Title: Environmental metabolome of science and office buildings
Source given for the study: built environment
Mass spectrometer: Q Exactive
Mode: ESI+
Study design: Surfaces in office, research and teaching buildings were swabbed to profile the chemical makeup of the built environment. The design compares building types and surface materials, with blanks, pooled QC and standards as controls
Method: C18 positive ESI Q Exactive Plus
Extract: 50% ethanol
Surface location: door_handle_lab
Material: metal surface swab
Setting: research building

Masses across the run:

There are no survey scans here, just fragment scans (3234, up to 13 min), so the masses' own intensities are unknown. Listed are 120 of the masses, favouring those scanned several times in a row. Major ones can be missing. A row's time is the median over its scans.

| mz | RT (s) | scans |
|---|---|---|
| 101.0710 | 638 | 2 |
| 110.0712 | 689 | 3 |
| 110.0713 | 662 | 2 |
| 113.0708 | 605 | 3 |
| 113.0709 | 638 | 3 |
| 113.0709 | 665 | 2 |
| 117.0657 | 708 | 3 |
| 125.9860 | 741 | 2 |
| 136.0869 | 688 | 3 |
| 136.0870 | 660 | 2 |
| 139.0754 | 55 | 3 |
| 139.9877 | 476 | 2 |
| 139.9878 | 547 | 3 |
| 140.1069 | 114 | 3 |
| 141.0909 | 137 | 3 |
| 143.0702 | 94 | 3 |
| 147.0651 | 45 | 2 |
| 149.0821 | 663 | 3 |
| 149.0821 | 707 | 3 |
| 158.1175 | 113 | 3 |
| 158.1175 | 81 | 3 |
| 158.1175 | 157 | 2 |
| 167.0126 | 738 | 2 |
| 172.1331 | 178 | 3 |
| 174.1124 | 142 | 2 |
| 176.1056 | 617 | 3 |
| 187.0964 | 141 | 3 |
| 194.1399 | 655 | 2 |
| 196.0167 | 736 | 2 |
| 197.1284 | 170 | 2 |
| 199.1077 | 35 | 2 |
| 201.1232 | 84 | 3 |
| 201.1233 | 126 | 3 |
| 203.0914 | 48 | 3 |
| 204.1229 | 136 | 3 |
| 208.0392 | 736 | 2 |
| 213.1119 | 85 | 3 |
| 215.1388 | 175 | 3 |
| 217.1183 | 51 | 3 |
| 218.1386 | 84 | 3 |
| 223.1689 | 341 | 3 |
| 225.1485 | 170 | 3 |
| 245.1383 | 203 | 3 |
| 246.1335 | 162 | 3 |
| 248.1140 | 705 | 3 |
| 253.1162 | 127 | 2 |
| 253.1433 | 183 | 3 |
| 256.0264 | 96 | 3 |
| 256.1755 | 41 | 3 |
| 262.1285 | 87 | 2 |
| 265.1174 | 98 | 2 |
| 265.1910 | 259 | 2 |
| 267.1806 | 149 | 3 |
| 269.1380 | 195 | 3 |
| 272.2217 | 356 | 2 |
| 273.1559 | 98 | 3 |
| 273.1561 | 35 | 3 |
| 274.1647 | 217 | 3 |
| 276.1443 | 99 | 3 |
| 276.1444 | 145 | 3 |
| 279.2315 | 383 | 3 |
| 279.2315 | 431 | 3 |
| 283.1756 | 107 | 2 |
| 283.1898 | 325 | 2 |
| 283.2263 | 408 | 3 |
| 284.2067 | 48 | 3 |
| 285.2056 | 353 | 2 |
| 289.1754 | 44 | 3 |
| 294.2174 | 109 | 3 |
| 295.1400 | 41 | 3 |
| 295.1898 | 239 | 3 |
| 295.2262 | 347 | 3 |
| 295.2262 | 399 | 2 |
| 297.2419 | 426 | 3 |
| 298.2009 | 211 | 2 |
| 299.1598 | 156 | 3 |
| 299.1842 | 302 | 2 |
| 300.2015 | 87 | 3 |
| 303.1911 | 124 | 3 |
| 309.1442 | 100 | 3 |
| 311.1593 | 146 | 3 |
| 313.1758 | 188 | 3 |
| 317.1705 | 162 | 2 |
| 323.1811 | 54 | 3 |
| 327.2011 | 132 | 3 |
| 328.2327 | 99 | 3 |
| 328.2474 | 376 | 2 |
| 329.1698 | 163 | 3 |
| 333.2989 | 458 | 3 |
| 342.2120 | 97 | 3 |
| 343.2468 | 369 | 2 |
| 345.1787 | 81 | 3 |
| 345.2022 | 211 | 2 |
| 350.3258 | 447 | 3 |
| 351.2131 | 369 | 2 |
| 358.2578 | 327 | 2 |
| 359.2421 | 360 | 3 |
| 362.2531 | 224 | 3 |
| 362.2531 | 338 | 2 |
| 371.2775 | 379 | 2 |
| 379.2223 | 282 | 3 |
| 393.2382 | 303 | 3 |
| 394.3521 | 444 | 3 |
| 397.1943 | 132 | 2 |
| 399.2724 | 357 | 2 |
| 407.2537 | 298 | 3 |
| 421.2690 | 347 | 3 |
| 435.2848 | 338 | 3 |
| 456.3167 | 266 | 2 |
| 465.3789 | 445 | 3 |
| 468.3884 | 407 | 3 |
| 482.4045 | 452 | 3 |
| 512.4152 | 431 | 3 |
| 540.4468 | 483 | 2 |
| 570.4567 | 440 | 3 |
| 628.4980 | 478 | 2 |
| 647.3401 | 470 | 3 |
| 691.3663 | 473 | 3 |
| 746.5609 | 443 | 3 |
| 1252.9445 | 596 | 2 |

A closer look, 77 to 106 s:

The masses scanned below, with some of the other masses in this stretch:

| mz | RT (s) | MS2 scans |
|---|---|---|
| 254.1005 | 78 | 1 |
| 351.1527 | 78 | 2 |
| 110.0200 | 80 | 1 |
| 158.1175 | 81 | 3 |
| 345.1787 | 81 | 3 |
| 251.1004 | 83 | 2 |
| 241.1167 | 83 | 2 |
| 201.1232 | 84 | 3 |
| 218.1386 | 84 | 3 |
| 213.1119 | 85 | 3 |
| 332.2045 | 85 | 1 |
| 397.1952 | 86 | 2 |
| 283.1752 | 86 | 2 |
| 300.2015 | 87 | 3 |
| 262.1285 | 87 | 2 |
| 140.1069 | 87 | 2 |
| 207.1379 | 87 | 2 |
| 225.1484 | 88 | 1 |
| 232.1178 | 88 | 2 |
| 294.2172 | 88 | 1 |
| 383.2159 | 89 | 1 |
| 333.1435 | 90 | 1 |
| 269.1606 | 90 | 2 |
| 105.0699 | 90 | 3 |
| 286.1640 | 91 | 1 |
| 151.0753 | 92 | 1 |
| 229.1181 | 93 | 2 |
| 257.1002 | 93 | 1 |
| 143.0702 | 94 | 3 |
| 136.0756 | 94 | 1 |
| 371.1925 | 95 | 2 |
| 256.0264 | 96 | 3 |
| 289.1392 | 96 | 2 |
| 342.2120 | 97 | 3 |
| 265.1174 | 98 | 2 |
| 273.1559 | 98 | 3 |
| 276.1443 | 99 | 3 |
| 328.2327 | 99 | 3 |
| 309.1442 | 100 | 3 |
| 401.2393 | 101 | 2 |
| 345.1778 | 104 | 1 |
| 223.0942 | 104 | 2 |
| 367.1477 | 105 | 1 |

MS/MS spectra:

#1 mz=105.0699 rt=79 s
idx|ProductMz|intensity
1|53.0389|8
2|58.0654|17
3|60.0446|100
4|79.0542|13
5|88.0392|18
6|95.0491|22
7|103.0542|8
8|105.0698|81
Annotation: Tentative composition C8H9+. Much of the strong signal is not assigned to this ion.

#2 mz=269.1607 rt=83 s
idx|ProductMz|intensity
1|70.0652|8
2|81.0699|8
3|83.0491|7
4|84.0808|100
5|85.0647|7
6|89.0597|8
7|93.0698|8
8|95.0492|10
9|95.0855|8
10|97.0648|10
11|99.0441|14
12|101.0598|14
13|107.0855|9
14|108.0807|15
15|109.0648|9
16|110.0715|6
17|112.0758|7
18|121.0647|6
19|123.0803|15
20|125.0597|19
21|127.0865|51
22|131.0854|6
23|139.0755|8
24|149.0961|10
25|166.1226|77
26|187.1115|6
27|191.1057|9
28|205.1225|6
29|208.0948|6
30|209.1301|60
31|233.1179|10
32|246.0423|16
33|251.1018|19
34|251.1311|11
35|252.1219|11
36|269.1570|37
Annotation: Low-mass fragments fit 166.1226 C10H16NO+, 149.0961 C10H13O+, 131.0854 C10H11+, 127.0865 C6H11N2O+, 123.0803 C8H11O+, 121.0647 C8H9O+, 112.0758 C6H10NO+, 110.0715 C5H8N3+, 109.0648 C7H9O+, 108.0807 C7H10N+, 107.0855 C8H11+, 97.0648 C6H9O+, 95.0855 C7H11+, 95.0492 C6H7O+, 93.0698 C7H9+, 89.0597 C4H9O2+, 85.0647 C5H9O+, 84.0808 C5H10N+, 83.0491 C5H7O+, 81.0699 C6H9+, 70.0652 C4H8N+. Possible markers: 84.0808 (lysine or pipecolate immonium). Formula: undetermined. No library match.

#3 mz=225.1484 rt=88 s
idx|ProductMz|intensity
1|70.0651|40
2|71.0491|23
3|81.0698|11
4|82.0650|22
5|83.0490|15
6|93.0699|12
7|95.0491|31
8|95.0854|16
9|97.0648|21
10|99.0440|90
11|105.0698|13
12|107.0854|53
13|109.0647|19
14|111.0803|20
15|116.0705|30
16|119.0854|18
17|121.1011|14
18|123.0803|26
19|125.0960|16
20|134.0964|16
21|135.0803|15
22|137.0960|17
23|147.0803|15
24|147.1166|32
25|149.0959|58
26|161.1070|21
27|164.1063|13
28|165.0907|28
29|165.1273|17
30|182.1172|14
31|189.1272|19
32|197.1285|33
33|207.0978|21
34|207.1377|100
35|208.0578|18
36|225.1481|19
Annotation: Neutral losses: H2O to 207.1377, 2 H2O to 189.1272, C2H4O2 to 165.1273. Low-mass fragments fit 165.1273 C11H17O+, 149.0959 C10H13O+, 147.1166 C11H15+, 137.0960 C9H13O+, 135.0803 C9H11O+, 125.0960 C8H13O+, 123.0803 C8H11O+, 121.1011 C9H13+, 119.0854 C9H11+, 111.0803 C7H11O+, 109.0647 C7H9O+, 107.0854 C8H11+, 105.0698 C8H9+, 99.0440 C5H7O2+, 97.0648 C6H9O+, 95.0854 C7H11+, 95.0491 C6H7O+, 93.0699 C7H9+, 83.0490 C5H7O+, 81.0698 C6H9+, 71.0491 C4H7O+. Formula: undetermined. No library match.

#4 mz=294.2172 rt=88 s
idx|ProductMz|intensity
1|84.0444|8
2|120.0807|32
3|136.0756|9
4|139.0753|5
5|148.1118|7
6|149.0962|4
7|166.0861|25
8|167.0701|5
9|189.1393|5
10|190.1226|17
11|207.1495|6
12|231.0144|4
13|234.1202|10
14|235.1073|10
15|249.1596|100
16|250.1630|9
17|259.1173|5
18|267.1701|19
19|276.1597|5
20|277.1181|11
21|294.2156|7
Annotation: Tentative composition C16H28N3O2+. A better scan would help confirm this. (p = 0.70).
Peak assignments:
  84.0444 = C4H6NO+
  120.0807 = C8H10N+
  136.0756 = C8H10NO+
  139.0753 = C8H11O2+
  148.1118 = C10H14N+
  149.0962 = C10H13O+
  166.0861 = C9H12NO2+
  189.1393 = C12H17N2+
  190.1226 = C12H16NO+
  207.1495 = C12H19N2O+
  249.1596 = C14H21N2O2+
  294.2156 = precursor

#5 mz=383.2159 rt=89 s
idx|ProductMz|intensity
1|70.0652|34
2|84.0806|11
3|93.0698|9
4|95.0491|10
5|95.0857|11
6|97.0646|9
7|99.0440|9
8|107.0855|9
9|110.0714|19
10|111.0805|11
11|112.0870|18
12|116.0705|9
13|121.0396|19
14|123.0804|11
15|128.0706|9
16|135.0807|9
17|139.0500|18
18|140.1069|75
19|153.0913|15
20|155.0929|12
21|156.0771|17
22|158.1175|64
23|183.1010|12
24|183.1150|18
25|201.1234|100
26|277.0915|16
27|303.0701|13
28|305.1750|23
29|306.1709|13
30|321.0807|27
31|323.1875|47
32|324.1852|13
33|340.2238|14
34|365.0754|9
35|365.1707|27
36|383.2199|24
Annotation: Low-mass fragments fit 158.1175 C8H16NO2+, 155.0929 C6H11N4O+, 153.0913 C9H13O2+, 140.1069 C8H14NO+, 139.0500 C6H7N2O2+, 135.0807 C9H11O+, 128.0706 C6H10NO2+, 123.0804 C8H11O+, 116.0705 C5H10NO2+, 112.0870 C5H10N3+, 111.0805 C7H11O+, 110.0714 C5H8N3+, 107.0855 C8H11+, 99.0440 C5H7O2+, 97.0646 C6H9O+, 95.0857 C7H11+, 95.0491 C6H7O+, 93.0698 C7H9+, 84.0806 C5H10N+, 70.0652 C4H8N+. Possible markers: 110.0714 (histidine immonium), 70.0652 (proline immonium). Formula: undetermined. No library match.

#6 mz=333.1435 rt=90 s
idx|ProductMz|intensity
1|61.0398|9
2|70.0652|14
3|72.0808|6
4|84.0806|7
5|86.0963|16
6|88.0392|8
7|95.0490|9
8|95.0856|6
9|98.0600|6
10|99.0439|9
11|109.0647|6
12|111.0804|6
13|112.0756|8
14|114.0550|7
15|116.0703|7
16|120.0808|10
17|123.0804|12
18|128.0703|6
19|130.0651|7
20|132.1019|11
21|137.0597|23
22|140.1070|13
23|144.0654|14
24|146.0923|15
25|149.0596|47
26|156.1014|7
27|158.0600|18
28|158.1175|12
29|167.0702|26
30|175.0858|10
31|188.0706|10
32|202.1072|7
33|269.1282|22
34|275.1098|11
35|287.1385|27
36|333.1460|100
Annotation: Tentative composition C17H21N2O5+. (p = 0.59).
Peak assignments:
  70.0652 = C4H8N+
  72.0808 = C4H10N+
  84.0806 = C5H10N+
  86.0963 = C5H12N+
  88.0392 = C3H6NO2+
  95.0490 = C6H7O+
  95.0856 = C7H11+
  98.0600 = C5H8NO+
  99.0439 = C5H7O2+
  109.0647 = C7H9O+
  111.0804 = C7H11O+
  112.0756 = C6H10NO+
  114.0550 = C5H8NO2+
  116.0703 = C5H10NO2+
  120.0808 = C8H10N+
  123.0804 = C8H11O+
  128.0703 = C6H10NO2+
  130.0651 = C9H8N+
  132.1019 = C6H14NO2+
  137.0597 = C8H9O2+
  140.1070 = C8H14NO+
  144.0654 = C6H10NO3+
  149.0596 = C9H9O2+
  156.1014 = C8H14NO2+
  158.0600 = C10H8NO+
  158.1175 = C8H16NO2+
  167.0702 = C9H11O3+
  175.0858 = C10H11N2O+
  188.0706 = C11H10NO2+
  202.1072 = C9H16NO4+
  269.1282 = C16H17N2O2+
  287.1385 = C16H19N2O3+
  333.1460 = precursor

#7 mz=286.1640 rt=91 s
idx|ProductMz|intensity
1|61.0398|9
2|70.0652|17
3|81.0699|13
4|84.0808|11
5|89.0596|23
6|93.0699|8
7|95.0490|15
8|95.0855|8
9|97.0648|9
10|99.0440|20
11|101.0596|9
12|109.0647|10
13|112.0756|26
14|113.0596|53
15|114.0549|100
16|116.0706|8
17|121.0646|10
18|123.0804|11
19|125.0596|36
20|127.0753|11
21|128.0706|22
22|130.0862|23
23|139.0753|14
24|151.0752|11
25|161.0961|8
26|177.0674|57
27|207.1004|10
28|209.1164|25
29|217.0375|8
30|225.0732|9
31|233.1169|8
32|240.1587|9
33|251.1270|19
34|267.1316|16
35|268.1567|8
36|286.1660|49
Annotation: Ion formula C14H24NO5+; adduct and structure open. (p = 1.00).
Peak assignments:
  81.0699 = C6H9+
  89.0596 = C4H9O2+
  93.0699 = C7H9+
  95.0490 = C6H7O+
  95.0855 = C7H11+
  97.0648 = C6H9O+
  99.0440 = C5H7O2+
  101.0596 = C5H9O2+
  109.0647 = C7H9O+
  113.0596 = C6H9O2+
  121.0646 = C8H9O+
  123.0804 = C8H11O+
  125.0596 = C7H9O2+
  127.0753 = C7H11O2+
  139.0753 = C8H11O2+
  151.0752 = C9H11O2+
  161.0961 = C11H13O+
  207.1004 = C12H15O3+
  209.1164 = C12H17O3+
  233.1169 = C14H17O3+
  240.1587 = C13H22NO3+
  251.1270 = C14H19O4+
  286.1660 = precursor

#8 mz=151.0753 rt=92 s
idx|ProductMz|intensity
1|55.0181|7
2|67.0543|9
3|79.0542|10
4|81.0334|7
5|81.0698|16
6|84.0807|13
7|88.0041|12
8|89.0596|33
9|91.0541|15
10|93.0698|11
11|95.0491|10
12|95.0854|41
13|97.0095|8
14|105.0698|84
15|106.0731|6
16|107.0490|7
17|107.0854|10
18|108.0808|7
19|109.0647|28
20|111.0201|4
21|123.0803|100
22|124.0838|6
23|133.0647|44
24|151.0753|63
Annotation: Level 4: C9H11O2+.
Peak assignments:
  55.0181 = C3H3O+
  67.0543 = C5H7+
  79.0542 = C6H7+
  81.0334 = C5H5O+
  81.0698 = C6H9+
  91.0541 = C7H7+
  93.0698 = C7H9+
  95.0491 = C6H7O+
  95.0854 = C7H11+
  105.0698 = C8H9+
  107.0490 = C7H7O+
  107.0854 = C8H11+
  109.0647 = C7H9O+
  123.0803 = C8H11O+
  133.0647 = C9H9O+
  151.0753 = precursor

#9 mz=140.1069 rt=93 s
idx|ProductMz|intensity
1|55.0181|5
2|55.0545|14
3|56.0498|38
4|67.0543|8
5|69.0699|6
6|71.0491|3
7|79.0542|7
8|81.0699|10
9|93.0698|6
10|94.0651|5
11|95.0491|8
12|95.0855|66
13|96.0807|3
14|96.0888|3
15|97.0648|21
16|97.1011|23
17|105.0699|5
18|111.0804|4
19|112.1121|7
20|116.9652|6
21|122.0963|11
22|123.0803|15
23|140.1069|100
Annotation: Ion formula C8H14NO+; adduct and structure open. (p = 0.93).
Peak assignments:
  55.0181 = C3H3O+
  55.0545 = C4H7+
  56.0498 = C3H6N+
  67.0543 = C5H7+
  69.0699 = C5H9+
  71.0491 = C4H7O+
  79.0542 = C6H7+
  81.0699 = C6H9+
  93.0698 = C7H9+
  94.0651 = C6H8N+
  95.0491 = C6H7O+
  95.0855 = C7H11+
  96.0807 = C6H10N+
  97.0648 = C6H9O+
  97.1011 = C7H13+
  105.0699 = C8H9+
  111.0804 = C7H11O+
  112.1121 = C7H14N+
  122.0963 = C8H12N+
  123.0803 = C8H11O+
  140.1069 = precursor

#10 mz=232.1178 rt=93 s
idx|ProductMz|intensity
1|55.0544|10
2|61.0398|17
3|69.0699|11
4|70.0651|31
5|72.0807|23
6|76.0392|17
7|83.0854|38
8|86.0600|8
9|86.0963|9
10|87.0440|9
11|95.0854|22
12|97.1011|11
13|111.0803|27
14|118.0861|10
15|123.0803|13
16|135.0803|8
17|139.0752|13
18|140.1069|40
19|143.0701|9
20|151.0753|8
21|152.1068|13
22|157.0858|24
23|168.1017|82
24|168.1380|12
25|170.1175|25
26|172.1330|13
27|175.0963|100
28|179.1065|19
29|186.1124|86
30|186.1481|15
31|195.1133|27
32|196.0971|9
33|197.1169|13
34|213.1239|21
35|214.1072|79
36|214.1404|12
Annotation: [M+H]+ of C10H17NO5. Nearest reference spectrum Suberyl glycine, O=C(O)CCCCCCC(O)=NCC(=O)O; the fit is partial, so an isomer is as likely.
Peak assignments:
  55.0544 = C4H7+
  69.0699 = C5H9+
  76.0392 = C2H6NO2+
  83.0854 = C6H11+
  95.0854 = C7H11+
  111.0803 = C7H11O+
  123.0803 = C8H11O+
  139.0752 = C8H11O2+
  140.1069 = C8H14NO+
  151.0753 = C9H11O2+
  157.0858 = C8H13O3+
  168.1017 = C9H14NO2+
  175.0963 = C8H15O4+
  186.1124 = C9H16NO3+
  196.0971 = C10H14NO3+
  214.1072 = C10H16NO4+

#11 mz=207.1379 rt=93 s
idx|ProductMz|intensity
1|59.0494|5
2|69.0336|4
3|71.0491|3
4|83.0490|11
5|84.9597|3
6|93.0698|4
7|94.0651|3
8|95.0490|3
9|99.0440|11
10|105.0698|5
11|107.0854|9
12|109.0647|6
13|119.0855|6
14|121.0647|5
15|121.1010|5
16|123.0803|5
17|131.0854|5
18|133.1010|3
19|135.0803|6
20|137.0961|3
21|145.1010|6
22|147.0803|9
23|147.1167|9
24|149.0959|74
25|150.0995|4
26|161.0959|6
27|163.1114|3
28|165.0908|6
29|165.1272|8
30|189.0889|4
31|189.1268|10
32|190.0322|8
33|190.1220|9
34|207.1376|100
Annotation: Ion formula C13H19O2+; adduct and structure open. (p = 1.00).
Peak assignments:
  59.0494 = C3H7O+
  69.0336 = C4H5O+
  71.0491 = C4H7O+
  83.0490 = C5H7O+
  93.0698 = C7H9+
  95.0490 = C6H7O+
  99.0440 = C5H7O2+
  105.0698 = C8H9+
  107.0854 = C8H11+
  109.0647 = C7H9O+
  119.0855 = C9H11+
  121.0647 = C8H9O+
  121.1010 = C9H13+
  123.0803 = C8H11O+
  131.0854 = C10H11+
  133.1010 = C10H13+
  135.0803 = C9H11O+
  137.0961 = C9H13O+
  145.1010 = C11H13+
  147.0803 = C10H11O+
  147.1167 = C11H15+
  149.0959 = C10H13O+
  161.0959 = C11H13O+
  163.1114 = C11H15O+
  165.0908 = C10H13O2+
  165.1272 = C11H17O+
  189.1268 = C13H17O+
  207.1376 = precursor

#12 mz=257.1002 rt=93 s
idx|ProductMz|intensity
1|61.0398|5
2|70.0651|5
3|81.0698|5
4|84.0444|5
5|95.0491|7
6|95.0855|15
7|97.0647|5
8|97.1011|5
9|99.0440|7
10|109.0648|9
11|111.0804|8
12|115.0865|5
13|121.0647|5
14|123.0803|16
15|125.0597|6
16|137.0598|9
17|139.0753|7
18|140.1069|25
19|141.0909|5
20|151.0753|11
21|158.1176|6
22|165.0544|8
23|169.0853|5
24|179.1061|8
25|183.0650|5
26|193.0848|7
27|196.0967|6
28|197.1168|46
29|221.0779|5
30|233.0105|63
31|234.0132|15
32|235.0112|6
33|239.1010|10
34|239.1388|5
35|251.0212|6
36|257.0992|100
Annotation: Neutral losses: CH2O2 + H2O to 193.0848. Low-mass fragments fit 141.0909 C8H13O2+, 137.0598 C8H9O2+, 125.0597 C7H9O2+, 123.0803 C8H11O+, 121.0647 C8H9O+, 115.0865 C5H11N2O+, 111.0804 C7H11O+, 109.0648 C7H9O+, 99.0440 C5H7O2+, 97.1011 C7H13+, 97.0647 C6H9O+, 95.0855 C7H11+, 95.0491 C6H7O+, 84.0444 C4H6NO+, 81.0698 C6H9+, 70.0651 C4H8N+. Formula: undetermined. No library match.

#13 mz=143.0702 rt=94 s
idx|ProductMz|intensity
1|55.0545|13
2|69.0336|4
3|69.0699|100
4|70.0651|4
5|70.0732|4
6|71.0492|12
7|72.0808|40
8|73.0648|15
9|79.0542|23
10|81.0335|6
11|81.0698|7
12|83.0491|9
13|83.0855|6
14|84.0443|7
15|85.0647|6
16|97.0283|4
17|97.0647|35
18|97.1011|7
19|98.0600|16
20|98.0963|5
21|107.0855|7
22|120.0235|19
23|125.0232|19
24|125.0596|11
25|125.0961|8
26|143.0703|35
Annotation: Ion formula C7H11O3+; adduct and structure open. (p = 1.00).
Peak assignments:
  55.0545 = C4H7+
  69.0336 = C4H5O+
  69.0699 = C5H9+
  71.0492 = C4H7O+
  73.0648 = C4H9O+
  79.0542 = C6H7+
  81.0335 = C5H5O+
  81.0698 = C6H9+
  83.0491 = C5H7O+
  85.0647 = C5H9O+
  97.0283 = C5H5O2+
  97.0647 = C6H9O+
  125.0596 = C7H9O2+
  143.0703 = precursor

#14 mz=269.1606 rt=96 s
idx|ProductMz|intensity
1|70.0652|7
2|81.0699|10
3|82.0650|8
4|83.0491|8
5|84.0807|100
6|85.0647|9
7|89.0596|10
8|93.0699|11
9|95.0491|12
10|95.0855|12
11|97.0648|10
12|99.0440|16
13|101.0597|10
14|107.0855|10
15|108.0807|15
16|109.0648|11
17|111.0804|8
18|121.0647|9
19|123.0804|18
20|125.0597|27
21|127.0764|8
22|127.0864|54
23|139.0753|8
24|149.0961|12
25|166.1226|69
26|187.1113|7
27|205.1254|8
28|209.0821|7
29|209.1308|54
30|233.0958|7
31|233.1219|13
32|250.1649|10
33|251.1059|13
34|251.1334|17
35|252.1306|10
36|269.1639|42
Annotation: Ranked ion formulas (unconfirmed): C12H21N4O3+ 0.78. If right, neutral C12H20N4O3, [M+H]+. If C12H21N4O3+: fragment formulas: 166.1226 C10H16NO+, 149.0961 C10H13O+, 139.0753 C8H11O2+, 127.0864 C6H11N2O+, 125.0597 C7H9O2+, 123.0804 C8H11O+, 121.0647 C8H9O+, 111.0804 C7H11O+, 109.0648 C7H9O+, 108.0807 C7H10N+, 107.0855 C8H11+, 101.0597 C5H9O2+, 99.0440 C5H7O2+, 97.0648 C6H9O+, 95.0855 C7H11+, 95.0491 C6H7O+, 93.0699 C7H9+, 85.0647 C5H9O+, 84.0807 C5H10N+, 83.0491 C5H7O+, 82.0650 C5H8N+, 81.0699 C6H9+, 70.0652 C4H8N+. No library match.

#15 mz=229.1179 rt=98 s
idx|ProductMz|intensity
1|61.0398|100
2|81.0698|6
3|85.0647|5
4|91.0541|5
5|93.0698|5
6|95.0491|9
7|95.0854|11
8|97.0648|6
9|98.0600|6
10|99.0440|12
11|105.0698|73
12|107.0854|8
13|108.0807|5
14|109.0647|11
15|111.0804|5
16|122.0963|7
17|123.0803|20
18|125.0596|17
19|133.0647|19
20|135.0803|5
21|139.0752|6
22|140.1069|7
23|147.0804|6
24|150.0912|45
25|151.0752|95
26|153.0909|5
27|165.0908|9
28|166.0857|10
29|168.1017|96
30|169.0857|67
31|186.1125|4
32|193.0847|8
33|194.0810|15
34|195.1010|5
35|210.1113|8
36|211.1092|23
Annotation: Likely formula C10H16N2O4 ([M+H]+, ion C10H17N2O4+). (p = 0.86).
Peak assignments:
  81.0698 = C6H9+
  85.0647 = C5H9O+
  91.0541 = C7H7+
  93.0698 = C7H9+
  95.0491 = C6H7O+
  95.0854 = C7H11+
  97.0648 = C6H9O+
  98.0600 = C5H8NO+
  99.0440 = C5H7O2+
  105.0698 = C8H9+
  107.0854 = C8H11+
  108.0807 = C7H10N+
  109.0647 = C7H9O+
  111.0804 = C7H11O+
  122.0963 = C8H12N+
  123.0803 = C8H11O+
  125.0596 = C7H9O2+
  133.0647 = C9H9O+
  135.0803 = C9H11O+
  139.0752 = C8H11O2+
  140.1069 = C8H14NO+
  150.0912 = C9H12NO+
  151.0752 = C9H11O2+
  153.0909 = C9H13O2+
  166.0857 = C9H12NO2+
  168.1017 = C9H14NO2+
  169.0857 = C9H13O3+
  186.1125 = C9H16NO3+
  194.0810 = C10H12NO3+

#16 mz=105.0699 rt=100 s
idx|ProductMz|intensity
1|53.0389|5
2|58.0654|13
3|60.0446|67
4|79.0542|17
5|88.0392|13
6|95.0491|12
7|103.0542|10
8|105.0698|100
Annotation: Ion formula C8H9+; adduct and structure open. A better scan would help confirm this.

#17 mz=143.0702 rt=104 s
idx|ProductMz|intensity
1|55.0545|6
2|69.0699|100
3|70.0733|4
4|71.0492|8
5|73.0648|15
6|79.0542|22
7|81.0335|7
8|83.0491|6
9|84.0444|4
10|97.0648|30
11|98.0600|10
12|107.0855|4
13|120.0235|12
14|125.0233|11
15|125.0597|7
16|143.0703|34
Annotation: Ion formula C7H11O3+; adduct and structure open. (p = 1.00).
Peak assignments:
  55.0545 = C4H7+
  69.0699 = C5H9+
  71.0492 = C4H7O+
  73.0648 = C4H9O+
  79.0542 = C6H7+
  81.0335 = C5H5O+
  83.0491 = C5H7O+
  97.0648 = C6H9O+
  125.0597 = C7H9O2+
  143.0703 = precursor

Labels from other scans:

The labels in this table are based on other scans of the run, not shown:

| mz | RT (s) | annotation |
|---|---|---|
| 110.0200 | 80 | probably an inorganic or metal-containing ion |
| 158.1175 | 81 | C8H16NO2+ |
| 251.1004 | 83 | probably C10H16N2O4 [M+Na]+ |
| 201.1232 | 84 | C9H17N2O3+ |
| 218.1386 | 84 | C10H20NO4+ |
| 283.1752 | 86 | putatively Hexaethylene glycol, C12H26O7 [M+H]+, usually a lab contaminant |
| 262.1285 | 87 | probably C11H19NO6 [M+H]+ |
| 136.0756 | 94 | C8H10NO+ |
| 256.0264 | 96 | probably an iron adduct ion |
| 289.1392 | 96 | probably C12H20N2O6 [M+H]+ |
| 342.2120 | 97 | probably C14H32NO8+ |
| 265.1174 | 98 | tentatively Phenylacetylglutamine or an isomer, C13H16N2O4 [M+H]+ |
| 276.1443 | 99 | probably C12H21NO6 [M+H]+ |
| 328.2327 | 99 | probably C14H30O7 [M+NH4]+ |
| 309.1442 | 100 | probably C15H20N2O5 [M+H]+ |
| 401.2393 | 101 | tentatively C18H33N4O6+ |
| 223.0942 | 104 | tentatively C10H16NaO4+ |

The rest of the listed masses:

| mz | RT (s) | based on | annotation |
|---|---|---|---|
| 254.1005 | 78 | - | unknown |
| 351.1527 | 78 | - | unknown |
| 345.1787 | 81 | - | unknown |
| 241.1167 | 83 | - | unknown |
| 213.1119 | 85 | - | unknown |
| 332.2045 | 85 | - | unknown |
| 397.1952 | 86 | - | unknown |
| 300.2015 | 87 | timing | probably [M+NH4]+ of the molecule that gives 283.1752 (putatively Hexaethylene glycol), usually a lab contaminant |
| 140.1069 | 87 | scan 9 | C8H14NO+ |
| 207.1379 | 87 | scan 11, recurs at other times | C13H19O2+ (perhaps background, or a peak's tail) |
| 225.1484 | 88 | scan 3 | unknown |
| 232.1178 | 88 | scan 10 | tentatively Suberyl glycine or an isomer, C10H17NO5 [M+H]+ |
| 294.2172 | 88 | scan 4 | tentatively C16H28N3O2+ |
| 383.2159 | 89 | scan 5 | unknown |
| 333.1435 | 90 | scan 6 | tentatively C17H21N2O5+ |
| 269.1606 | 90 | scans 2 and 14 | unknown |
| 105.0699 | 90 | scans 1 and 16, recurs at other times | tentatively C8H9+ (the spectrum may be mixed) (perhaps background, or a peak's tail) |
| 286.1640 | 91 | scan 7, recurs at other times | C14H24NO5+ (perhaps background, or a peak's tail) |
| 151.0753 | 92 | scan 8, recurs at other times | C9H11O2+ (perhaps background, or a peak's tail) |
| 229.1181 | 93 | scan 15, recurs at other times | probably C10H16N2O4 [M+H]+ (perhaps background, or a peak's tail) |
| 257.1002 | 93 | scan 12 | unknown |
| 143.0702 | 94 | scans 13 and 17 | C7H11O3+ |
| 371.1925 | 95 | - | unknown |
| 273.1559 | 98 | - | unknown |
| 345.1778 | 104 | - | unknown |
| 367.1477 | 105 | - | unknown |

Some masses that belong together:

- At 86 s, 2 masses probably come from one molecule, putatively Hexaethylene glycol (C12H26O7), usually a lab contaminant: 283.1752 [M+H]+ and 300.2015 [M+NH4]+.